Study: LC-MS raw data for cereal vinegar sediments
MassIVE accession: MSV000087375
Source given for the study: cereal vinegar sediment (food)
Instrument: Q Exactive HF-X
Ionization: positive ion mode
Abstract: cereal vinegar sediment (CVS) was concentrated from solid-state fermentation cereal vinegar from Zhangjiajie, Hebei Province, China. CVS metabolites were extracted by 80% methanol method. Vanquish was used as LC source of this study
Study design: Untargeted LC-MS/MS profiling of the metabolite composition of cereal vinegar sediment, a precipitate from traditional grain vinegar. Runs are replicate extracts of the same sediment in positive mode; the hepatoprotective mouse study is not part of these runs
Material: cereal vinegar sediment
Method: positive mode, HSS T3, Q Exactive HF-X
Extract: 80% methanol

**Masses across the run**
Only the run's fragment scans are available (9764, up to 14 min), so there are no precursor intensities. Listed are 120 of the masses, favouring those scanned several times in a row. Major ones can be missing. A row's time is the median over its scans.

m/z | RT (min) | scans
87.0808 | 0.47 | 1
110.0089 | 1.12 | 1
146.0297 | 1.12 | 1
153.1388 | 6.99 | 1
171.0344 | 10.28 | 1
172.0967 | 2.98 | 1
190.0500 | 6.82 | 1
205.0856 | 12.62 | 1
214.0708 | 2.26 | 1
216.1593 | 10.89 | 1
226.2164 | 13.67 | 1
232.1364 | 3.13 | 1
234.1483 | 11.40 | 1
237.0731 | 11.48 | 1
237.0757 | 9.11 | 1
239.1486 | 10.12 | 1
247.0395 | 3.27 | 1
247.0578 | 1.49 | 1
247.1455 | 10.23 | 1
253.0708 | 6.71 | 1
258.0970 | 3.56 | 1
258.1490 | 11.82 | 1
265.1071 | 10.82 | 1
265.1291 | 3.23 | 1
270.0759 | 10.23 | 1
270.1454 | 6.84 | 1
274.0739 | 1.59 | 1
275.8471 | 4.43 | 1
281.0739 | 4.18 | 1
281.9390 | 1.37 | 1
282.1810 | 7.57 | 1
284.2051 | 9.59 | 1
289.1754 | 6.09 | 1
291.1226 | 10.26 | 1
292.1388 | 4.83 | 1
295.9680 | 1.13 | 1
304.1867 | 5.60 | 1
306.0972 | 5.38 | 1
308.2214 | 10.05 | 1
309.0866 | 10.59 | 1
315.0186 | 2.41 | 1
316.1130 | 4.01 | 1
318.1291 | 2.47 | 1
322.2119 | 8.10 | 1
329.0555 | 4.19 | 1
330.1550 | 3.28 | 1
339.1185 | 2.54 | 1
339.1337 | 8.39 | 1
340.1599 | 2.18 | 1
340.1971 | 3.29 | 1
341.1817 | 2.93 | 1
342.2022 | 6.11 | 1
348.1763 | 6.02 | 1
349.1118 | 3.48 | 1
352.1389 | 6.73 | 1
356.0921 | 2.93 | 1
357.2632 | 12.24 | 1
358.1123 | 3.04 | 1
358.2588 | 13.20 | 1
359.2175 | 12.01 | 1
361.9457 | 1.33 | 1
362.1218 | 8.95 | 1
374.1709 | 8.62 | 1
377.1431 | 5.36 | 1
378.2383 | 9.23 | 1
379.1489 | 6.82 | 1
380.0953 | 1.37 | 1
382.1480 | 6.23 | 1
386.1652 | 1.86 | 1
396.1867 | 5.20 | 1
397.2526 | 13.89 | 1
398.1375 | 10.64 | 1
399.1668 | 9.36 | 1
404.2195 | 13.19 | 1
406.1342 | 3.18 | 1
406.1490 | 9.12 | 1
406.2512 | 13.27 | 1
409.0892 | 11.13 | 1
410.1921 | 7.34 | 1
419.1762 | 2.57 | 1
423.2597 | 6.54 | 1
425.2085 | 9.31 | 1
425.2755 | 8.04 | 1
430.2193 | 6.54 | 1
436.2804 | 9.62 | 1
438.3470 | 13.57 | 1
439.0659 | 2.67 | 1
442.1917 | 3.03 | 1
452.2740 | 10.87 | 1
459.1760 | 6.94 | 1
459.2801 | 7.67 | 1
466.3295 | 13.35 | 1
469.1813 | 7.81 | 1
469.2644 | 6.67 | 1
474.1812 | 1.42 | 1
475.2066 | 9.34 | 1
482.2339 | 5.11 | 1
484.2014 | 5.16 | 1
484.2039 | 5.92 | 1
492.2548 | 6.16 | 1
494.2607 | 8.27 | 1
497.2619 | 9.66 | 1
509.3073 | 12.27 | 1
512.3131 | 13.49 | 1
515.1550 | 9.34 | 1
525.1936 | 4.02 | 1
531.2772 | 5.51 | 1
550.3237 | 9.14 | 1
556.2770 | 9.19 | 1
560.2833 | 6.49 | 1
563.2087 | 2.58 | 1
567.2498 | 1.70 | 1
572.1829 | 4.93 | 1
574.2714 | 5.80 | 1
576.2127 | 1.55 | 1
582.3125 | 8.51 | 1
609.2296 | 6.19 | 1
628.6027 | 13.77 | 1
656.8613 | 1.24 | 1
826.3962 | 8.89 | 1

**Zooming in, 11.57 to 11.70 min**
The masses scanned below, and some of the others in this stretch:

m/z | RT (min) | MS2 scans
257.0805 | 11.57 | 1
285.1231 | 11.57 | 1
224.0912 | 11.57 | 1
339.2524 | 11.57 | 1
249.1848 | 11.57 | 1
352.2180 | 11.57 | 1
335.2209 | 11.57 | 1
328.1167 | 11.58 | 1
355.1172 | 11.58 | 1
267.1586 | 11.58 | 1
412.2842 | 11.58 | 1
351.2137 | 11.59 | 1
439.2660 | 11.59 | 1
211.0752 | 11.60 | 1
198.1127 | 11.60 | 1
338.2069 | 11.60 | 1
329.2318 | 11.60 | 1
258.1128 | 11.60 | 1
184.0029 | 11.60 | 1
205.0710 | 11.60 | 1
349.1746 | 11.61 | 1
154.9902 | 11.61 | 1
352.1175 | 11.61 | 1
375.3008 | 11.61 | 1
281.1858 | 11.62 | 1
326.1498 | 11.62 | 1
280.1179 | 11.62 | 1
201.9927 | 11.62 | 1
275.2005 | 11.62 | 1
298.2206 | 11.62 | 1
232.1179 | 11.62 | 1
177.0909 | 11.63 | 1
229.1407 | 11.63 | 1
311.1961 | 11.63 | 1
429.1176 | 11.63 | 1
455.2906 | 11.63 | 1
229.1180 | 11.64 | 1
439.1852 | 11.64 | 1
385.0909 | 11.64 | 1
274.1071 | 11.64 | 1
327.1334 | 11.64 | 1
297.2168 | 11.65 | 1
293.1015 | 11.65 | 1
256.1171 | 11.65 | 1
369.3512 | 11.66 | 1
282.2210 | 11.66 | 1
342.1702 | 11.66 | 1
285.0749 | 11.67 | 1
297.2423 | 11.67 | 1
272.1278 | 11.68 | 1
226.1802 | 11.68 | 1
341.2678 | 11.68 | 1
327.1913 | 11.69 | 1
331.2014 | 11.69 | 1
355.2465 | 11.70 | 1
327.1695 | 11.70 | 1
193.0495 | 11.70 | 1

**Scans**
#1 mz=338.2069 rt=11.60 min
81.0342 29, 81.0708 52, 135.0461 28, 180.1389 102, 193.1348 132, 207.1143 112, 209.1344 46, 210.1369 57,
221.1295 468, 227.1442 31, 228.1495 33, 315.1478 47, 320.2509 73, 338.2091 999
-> Likely formula C17H27N3O4 ([M+H]+, ion C17H28N3O4+). Estimated probability 0.74.
Peak formulas, by exact mass: 81.0342 C5H5O+ | 81.0708 C6H9+ | 180.1389 C11H18NO+ | 193.1348 C11H17N2O+ | 207.1143 C11H15N2O2+ | 209.1344 C16H17+ | 210.1369 C11H18N2O2+• | 221.1295 C12H17N2O2+ | 227.1442 C16H19O+ | 338.2091 C17H28N3O4+ precursor

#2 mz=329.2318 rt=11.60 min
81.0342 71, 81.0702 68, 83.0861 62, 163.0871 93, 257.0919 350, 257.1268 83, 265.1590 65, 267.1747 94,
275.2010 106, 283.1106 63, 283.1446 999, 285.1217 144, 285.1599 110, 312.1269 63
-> Best ion formula, uncertain: C18H33O5+. This scan alone may not settle the call.

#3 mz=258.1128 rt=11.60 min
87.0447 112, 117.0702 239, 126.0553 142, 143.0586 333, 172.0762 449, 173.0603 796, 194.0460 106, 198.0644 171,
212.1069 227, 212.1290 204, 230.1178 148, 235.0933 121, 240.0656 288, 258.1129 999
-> Composition C15H16NO3+; not identified further. Estimated probability 0.93.
Peak formulas, by exact mass: 87.0447 C4H7O2+ | 117.0702 C9H9+ | 126.0553 C6H8NO2+ | 172.0762 C11H10NO+ (C4H6O2 lost) | 173.0603 C11H9O2+ (C4H7NO lost) | 230.1178 C14H16NO2+ (CO lost) | 258.1129 C15H16NO3+ precursor

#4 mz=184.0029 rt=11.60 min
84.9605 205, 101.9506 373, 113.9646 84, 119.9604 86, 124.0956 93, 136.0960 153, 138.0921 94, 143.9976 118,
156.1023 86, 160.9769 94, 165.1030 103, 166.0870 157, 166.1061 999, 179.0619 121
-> No annotation.

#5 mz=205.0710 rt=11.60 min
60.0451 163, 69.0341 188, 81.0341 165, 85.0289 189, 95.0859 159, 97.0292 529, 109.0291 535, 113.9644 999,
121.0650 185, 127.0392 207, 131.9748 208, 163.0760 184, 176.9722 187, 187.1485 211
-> Best ion formula, uncertain: C8H13O6+.

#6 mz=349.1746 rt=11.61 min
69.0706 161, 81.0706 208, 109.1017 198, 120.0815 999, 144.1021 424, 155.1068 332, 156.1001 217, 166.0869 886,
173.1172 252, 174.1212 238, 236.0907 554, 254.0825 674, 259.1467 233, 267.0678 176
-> Fragments with one fitting formula: 120.0815 C8H10N+, 109.1017 C8H13+, 81.0706 C6H9+, 69.0706 C5H9+.

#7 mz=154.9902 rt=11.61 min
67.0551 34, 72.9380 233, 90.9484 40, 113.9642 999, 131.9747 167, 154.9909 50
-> Reads as inorganic or metal-containing ion. Estimated probability 0.80.

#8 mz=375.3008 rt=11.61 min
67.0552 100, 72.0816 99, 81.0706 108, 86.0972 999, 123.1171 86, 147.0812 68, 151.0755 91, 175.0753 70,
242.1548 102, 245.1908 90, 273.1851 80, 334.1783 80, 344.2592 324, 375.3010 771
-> Tentative formulas, best first: C23H39N2O2+ 0.48. Mass differences fit CH5N to 344.2592. Fragments with one fitting formula: 123.1171 C9H15+, 86.0972 C5H12N+, 81.0706 C6H9+, 72.0816 C4H10N+.

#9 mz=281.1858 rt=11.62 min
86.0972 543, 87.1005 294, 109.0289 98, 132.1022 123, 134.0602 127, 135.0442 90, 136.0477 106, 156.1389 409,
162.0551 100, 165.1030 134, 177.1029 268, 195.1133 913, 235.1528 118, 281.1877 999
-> Composition C15H25N2O3+; not identified further. This scan alone may not settle the call. Estimated probability 0.94.
Peak formulas, by exact mass: 86.0972 C5H12N+ | 109.0289 C6H5O2+ | 132.1022 C6H14NO2+ | 134.0602 C8H8NO+ | 135.0442 C8H7O2+ | 156.1389 C9H18NO+ | 165.1030 C9H13N2O+ | 177.1029 C10H13N2O+ | 195.1133 C10H15N2O2+ (C5H10O lost) | 281.1877 C15H25N2O3+ precursor

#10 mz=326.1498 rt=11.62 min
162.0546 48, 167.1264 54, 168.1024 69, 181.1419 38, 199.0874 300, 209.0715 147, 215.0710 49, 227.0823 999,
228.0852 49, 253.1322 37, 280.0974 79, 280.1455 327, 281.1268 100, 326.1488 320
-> Tentatively Cc1nc(C(=O)NC(C(=O)O)C(C)C)cc2c1[nH]c1ccccc12 (C18H19N3O3, [M+H]+). Estimated probability 0.57.
Chance of each structure for C18H19N3O3 [M+H]+: Cc1nc(C(=O)NC(C(=O)O)C(C)C)cc2c1[nH]c1ccccc12 (57%) | none of these (43%)
Peak formulas, by exact mass: 168.1024 C9H14NO2+ | 199.0874 C12H11N2O+ | 209.0715 C13H9N2O+ | 215.0710 C13H11O3+ | 227.0823 C13H11N2O2+ (C5H9NO lost) | 280.0974 C17H14NO3+ (CH6N2 lost) | 280.1455 C17H18N3O+ (CH2O2 lost) | 326.1488 C18H20N3O3+ precursor

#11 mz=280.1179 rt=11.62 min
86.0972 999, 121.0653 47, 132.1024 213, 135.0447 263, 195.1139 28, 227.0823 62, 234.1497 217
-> Best ion formula, uncertain: C14H18NO5+. Estimated probability 0.69.
Peak formulas, by exact mass: 86.0972 C5H12N+ | 121.0653 C8H9O+ | 132.1024 C6H14NO2+ | 135.0447 C8H7O2+

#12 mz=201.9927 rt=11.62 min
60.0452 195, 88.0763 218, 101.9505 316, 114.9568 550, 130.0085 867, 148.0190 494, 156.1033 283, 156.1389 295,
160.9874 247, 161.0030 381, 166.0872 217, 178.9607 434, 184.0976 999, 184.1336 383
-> Not annotated.

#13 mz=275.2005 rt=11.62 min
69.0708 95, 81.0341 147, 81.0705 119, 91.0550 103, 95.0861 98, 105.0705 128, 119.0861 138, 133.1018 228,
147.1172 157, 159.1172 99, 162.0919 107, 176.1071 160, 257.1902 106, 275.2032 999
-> Mass differences fit H2O to 257.1902. Fragments with one fitting formula: 159.1172 C12H15+, 147.1172 C11H15+, 133.1018 C10H13+, 119.0861 C9H11+, 105.0705 C8H9+, 95.0861 C7H11+, 91.0550 C7H7+, 81.0705 C6H9+, 81.0341 C5H5O+, 69.0708 C5H9+.

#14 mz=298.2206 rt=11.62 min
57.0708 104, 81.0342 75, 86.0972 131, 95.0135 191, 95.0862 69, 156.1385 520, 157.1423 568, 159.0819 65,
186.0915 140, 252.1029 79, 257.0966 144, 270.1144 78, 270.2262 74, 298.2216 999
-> Mass differences fit CO to 270.2262. Fragments with one fitting formula: 95.0862 C7H11+, 95.0135 C5H3O2+, 86.0972 C5H12N+, 81.0342 C5H5O+.

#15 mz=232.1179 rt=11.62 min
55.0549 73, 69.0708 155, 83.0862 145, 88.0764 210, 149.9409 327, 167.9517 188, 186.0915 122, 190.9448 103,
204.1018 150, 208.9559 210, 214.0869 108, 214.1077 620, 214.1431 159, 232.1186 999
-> Best ion formula, uncertain: C10H18NO5+.

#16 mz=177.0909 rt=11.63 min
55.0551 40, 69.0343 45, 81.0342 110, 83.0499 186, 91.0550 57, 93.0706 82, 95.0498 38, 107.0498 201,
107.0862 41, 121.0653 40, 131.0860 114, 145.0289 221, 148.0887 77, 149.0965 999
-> Composition C11H13O2+; not identified further. Estimated probability 0.99.
Peak formulas, by exact mass: 55.0551 C4H7+ | 69.0343 C4H5O+ | 81.0342 C5H5O+ (C6H8O lost) | 83.0499 C5H7O+ (C6H6O lost) | 91.0550 C7H7+ (C4H6O2 lost) | 93.0706 C7H9+ (C4H4O2 lost) | 107.0498 C7H7O+ (C4H6O lost) | 107.0862 C8H11+ (C3H2O2 lost) | 121.0653 C8H9O+ (C3H4O lost) | 131.0860 C10H11+ (CH2O2 lost) | 149.0965 C10H13O+ (CO lost)

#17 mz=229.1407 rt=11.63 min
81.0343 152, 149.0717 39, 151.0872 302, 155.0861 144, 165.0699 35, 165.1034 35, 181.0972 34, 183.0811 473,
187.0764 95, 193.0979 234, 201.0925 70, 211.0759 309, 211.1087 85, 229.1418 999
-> No confident match or formula.

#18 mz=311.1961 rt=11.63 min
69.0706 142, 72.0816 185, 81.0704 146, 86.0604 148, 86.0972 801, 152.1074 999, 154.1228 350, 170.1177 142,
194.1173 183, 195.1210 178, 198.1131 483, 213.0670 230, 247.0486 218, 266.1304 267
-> Best ion formula, uncertain: C16H27N2O4+. The call may need more than this one scan. Estimated probability 0.66.
Peak formulas, by exact mass: 69.0706 C5H9+ | 72.0816 C4H10N+ | 81.0704 C6H9+ | 86.0604 C4H8NO+ | 86.0972 C5H12N+ | 152.1074 C9H14NO+ | 154.1228 C9H16NO+ | 170.1177 C9H16NO2+ | 198.1131 C10H16NO3+

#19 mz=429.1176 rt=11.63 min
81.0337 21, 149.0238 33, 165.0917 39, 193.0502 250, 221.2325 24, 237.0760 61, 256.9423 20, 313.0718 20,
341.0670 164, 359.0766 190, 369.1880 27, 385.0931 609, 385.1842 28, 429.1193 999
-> Composition C22H21O9+; not identified further. Estimated probability 0.99.
Peak formulas, by exact mass: 149.0238 C8H5O3+ | 165.0917 C10H13O2+ | 193.0502 C10H9O4+ | 237.0760 C12H13O5+ | 341.0670 C18H13O7+ (C4H8O2 lost) | 359.0766 C18H15O8+ (C4H6O lost) | 385.0931 C20H17O8+ (C2H4O lost) | 429.1193 C22H21O9+ precursor

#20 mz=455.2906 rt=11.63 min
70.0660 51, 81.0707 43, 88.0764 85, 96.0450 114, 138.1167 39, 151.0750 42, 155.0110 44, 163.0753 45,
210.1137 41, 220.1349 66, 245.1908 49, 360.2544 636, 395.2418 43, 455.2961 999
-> Tentative formulas, best first: C27H39N2O4+ 0.57. If right, neutral C27H38N2O4, [M+H]+. If C27H39N2O4+: fragment formulas: 360.2544 C22H34NO3+, 245.1908 C17H25O+, 220.1349 C13H18NO2+, 210.1137 C11H16NO3+, 163.0753 C10H11O2+, 96.0450 C5H6NO+, 88.0764 C4H10NO+, 81.0707 C6H9+, 70.0660 C4H8N+.

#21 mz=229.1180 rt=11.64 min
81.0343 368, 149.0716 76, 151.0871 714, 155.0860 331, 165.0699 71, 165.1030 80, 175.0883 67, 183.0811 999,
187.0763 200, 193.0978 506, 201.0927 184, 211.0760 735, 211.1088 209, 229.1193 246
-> Composition C10H17N2O4+; not identified further. This scan alone may not settle the call.

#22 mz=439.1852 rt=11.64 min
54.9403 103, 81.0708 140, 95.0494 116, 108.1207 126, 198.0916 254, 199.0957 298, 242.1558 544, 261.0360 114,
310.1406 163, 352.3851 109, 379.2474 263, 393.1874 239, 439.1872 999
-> Fragments with one fitting formula: 95.0494 C6H7O+, 81.0708 C6H9+.

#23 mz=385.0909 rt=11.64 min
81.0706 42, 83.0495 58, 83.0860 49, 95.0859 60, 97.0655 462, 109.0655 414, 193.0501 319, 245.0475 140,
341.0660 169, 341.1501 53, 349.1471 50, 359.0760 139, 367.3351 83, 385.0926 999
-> Possibly a dimer of the ion at 193.0501. Tentative formulas, best first: C20H17O8+ 0.52; C12H21N2O10S+ 0.14. If right, neutral C20H16O8, [M+H]+. If C20H17O8+: fragments: 341.0660 C18H13O7+, 193.0501 C10H9O4+, 109.0655 C7H9O+, 97.0655 C6H9O+, 83.0495 C5H7O+, 81.0706 C6H9+.

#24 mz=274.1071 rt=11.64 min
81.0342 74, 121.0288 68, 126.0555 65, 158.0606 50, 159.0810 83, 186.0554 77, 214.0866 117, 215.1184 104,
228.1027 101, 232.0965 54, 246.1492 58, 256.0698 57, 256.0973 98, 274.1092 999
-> Composition C15H16NO4+; not identified further. Estimated probability 0.98.
Peak formulas, by exact mass: 81.0342 C5H5O+ | 121.0288 C7H5O2+ | 126.0555 C6H8NO2+ | 158.0606 C10H8NO+ | 159.0810 C11H11O+ | 186.0554 C11H8NO2+ (C4H8O2 lost) | 214.0866 C13H12NO2+ (C2H4O2 lost) | 228.1027 C14H14NO2+ (CH2O2 lost) | 256.0973 C15H14NO3+ (H2O lost) | 274.1092 C15H16NO4+ precursor

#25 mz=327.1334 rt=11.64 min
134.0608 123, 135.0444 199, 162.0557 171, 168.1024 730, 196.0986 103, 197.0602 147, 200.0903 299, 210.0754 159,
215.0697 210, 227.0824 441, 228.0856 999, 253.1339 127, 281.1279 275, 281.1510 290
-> Tentative formulas, best first: C10H23N4O6S+ 0.08. Mass differences fit C2H2O3 to 253.1339.

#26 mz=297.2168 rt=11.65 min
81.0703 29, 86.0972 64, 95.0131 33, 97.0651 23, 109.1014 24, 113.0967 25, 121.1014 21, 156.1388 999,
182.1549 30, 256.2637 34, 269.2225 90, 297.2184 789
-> Tentative formulas, best first: C16H29N2O3+ 0.88. If right, neutral C16H28N2O3, [M+H]+. If C16H29N2O3+: assigned product ions: 156.1388 C9H18NO+, 86.0972 C5H12N+.

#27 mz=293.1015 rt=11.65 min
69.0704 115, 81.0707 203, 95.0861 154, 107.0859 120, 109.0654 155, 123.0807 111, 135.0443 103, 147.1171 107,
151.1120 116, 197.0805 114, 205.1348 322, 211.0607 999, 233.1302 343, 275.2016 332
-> Fragments with one fitting formula: 151.1120 C10H15O+, 147.1171 C11H15+, 123.0807 C8H11O+, 109.0654 C7H9O+, 107.0859 C8H11+, 95.0861 C7H11+, 81.0707 C6H9+, 69.0704 C5H9+.

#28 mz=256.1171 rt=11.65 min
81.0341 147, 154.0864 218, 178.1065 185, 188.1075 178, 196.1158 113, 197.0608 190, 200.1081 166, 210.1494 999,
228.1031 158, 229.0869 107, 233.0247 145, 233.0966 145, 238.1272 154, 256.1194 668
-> Fragments with one fitting formula: 81.0341 C5H5O+.

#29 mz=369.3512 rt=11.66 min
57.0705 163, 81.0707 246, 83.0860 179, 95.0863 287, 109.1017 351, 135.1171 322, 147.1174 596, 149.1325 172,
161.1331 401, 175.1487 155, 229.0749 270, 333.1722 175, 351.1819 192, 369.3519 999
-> Composition C27H45+; not identified further. Estimated probability 1.00. Class: Steroids and steroid derivatives.
Peak formulas, by exact mass: 57.0705 C4H9+ | 81.0707 C6H9+ | 83.0860 C6H11+ | 95.0863 C7H11+ | 109.1017 C8H13+ | 135.1171 C10H15+ | 147.1174 C11H15+ | 149.1325 C11H17+ | 161.1331 C12H17+ | 175.1487 C13H19+ | 369.3519 C27H45+ precursor

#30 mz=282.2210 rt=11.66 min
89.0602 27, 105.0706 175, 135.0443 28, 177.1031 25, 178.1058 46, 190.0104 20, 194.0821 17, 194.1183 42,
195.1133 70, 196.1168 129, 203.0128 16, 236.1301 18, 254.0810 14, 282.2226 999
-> Fragments with one fitting formula: 105.0706 C8H9+.

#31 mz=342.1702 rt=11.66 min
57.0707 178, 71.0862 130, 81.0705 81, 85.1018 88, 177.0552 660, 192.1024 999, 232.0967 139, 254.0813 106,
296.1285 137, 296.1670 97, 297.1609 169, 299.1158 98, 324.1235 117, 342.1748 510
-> Tentative formulas, best first: C20H24NO4+ 0.96. If right, neutral C20H23NO4, [M+H]+. If C20H24NO4+: peaks explained: 296.1285 C18H18NO3+, 254.0813 C15H12NO3+, 192.1024 C11H14NO2+, 177.0552 C10H9O3+, 85.1018 C6H13+, 81.0705 C6H9+, 71.0862 C5H11+, 57.0707 C4H9+.

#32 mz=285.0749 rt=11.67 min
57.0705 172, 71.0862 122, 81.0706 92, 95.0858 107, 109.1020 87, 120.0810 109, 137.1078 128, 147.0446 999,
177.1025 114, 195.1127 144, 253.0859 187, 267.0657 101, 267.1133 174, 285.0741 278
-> Tentative formulas, best first: C11H14ClN4O3+ 0.29. Mass differences fit H2O to 267.0657. Fragments with one fitting formula: 137.1078 C8H13N2+, 120.0810 C8H10N+, 95.0858 C7H11+, 81.0706 C6H9+, 71.0862 C5H11+, 57.0705 C4H9+.

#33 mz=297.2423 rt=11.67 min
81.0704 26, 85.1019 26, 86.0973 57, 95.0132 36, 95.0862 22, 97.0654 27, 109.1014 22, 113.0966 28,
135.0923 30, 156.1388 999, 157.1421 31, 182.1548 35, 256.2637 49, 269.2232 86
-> Best ion formula, uncertain: C18H33O3+. Some main peaks are unassigned, so the spectrum may be mixed.

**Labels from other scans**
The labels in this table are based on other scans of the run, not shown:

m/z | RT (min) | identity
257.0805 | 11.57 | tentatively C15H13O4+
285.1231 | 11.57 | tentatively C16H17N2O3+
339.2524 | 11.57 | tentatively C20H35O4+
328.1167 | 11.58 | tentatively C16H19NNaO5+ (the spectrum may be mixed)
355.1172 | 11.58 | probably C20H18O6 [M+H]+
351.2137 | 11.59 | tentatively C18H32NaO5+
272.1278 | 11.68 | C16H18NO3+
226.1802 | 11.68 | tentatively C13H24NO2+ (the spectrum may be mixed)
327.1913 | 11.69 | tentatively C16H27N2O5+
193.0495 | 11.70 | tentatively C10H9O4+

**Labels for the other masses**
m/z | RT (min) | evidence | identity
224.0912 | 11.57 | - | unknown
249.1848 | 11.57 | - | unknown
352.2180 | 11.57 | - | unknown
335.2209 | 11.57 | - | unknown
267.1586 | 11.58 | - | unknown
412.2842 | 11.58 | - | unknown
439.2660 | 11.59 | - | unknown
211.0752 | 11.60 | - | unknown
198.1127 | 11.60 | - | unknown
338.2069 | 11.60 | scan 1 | probably C17H27N3O4 [M+H]+
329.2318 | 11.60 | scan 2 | tentatively C18H33O5+
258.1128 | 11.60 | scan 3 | C15H16NO3+
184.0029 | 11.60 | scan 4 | unknown
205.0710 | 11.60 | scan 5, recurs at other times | tentatively C8H13O6+ (perhaps background, or a peak's tail)
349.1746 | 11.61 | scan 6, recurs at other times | unknown (perhaps background, or a peak's tail)
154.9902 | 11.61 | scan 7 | probably an inorganic or metal-containing ion
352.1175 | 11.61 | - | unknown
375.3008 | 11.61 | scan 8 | unknown
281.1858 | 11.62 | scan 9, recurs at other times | probably C15H25N2O3+ (perhaps background, or a peak's tail)
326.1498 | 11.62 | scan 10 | tentatively Cc1nc(C(=O)NC(C(=O)O)C(C)C)cc2c1[nH]c1ccccc12, C18H19N3O3 [M+H]+
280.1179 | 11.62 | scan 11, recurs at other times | tentatively C14H18NO5+ (perhaps background, or a peak's tail)
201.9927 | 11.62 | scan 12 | unknown
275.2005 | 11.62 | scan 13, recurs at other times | unknown (perhaps background, or a peak's tail)
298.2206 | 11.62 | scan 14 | unknown
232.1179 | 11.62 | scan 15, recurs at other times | tentatively C10H18NO5+ (perhaps background, or a peak's tail)
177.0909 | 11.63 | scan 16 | C11H13O2+
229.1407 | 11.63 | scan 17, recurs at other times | unknown (perhaps background, or a peak's tail)
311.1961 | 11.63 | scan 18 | tentatively C16H27N2O4+
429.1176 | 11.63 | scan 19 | C22H21O9+
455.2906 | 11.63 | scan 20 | unknown
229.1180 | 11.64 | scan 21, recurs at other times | probably C10H17N2O4+ (perhaps background, or a peak's tail)
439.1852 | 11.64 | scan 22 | unknown
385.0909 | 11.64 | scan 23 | unknown
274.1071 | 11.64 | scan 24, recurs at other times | C15H16NO4+ (perhaps background, or a peak's tail)
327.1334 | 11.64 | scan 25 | unknown
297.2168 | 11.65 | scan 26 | unknown
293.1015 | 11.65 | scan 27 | unknown
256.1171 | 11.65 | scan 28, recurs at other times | unknown (perhaps background, or a peak's tail)
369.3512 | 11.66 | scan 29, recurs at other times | C27H45+ (perhaps background, or a peak's tail)
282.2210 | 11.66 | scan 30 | unknown
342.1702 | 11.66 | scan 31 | unknown
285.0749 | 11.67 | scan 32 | unknown
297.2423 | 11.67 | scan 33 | tentatively C18H33O3+ (the spectrum may be mixed)
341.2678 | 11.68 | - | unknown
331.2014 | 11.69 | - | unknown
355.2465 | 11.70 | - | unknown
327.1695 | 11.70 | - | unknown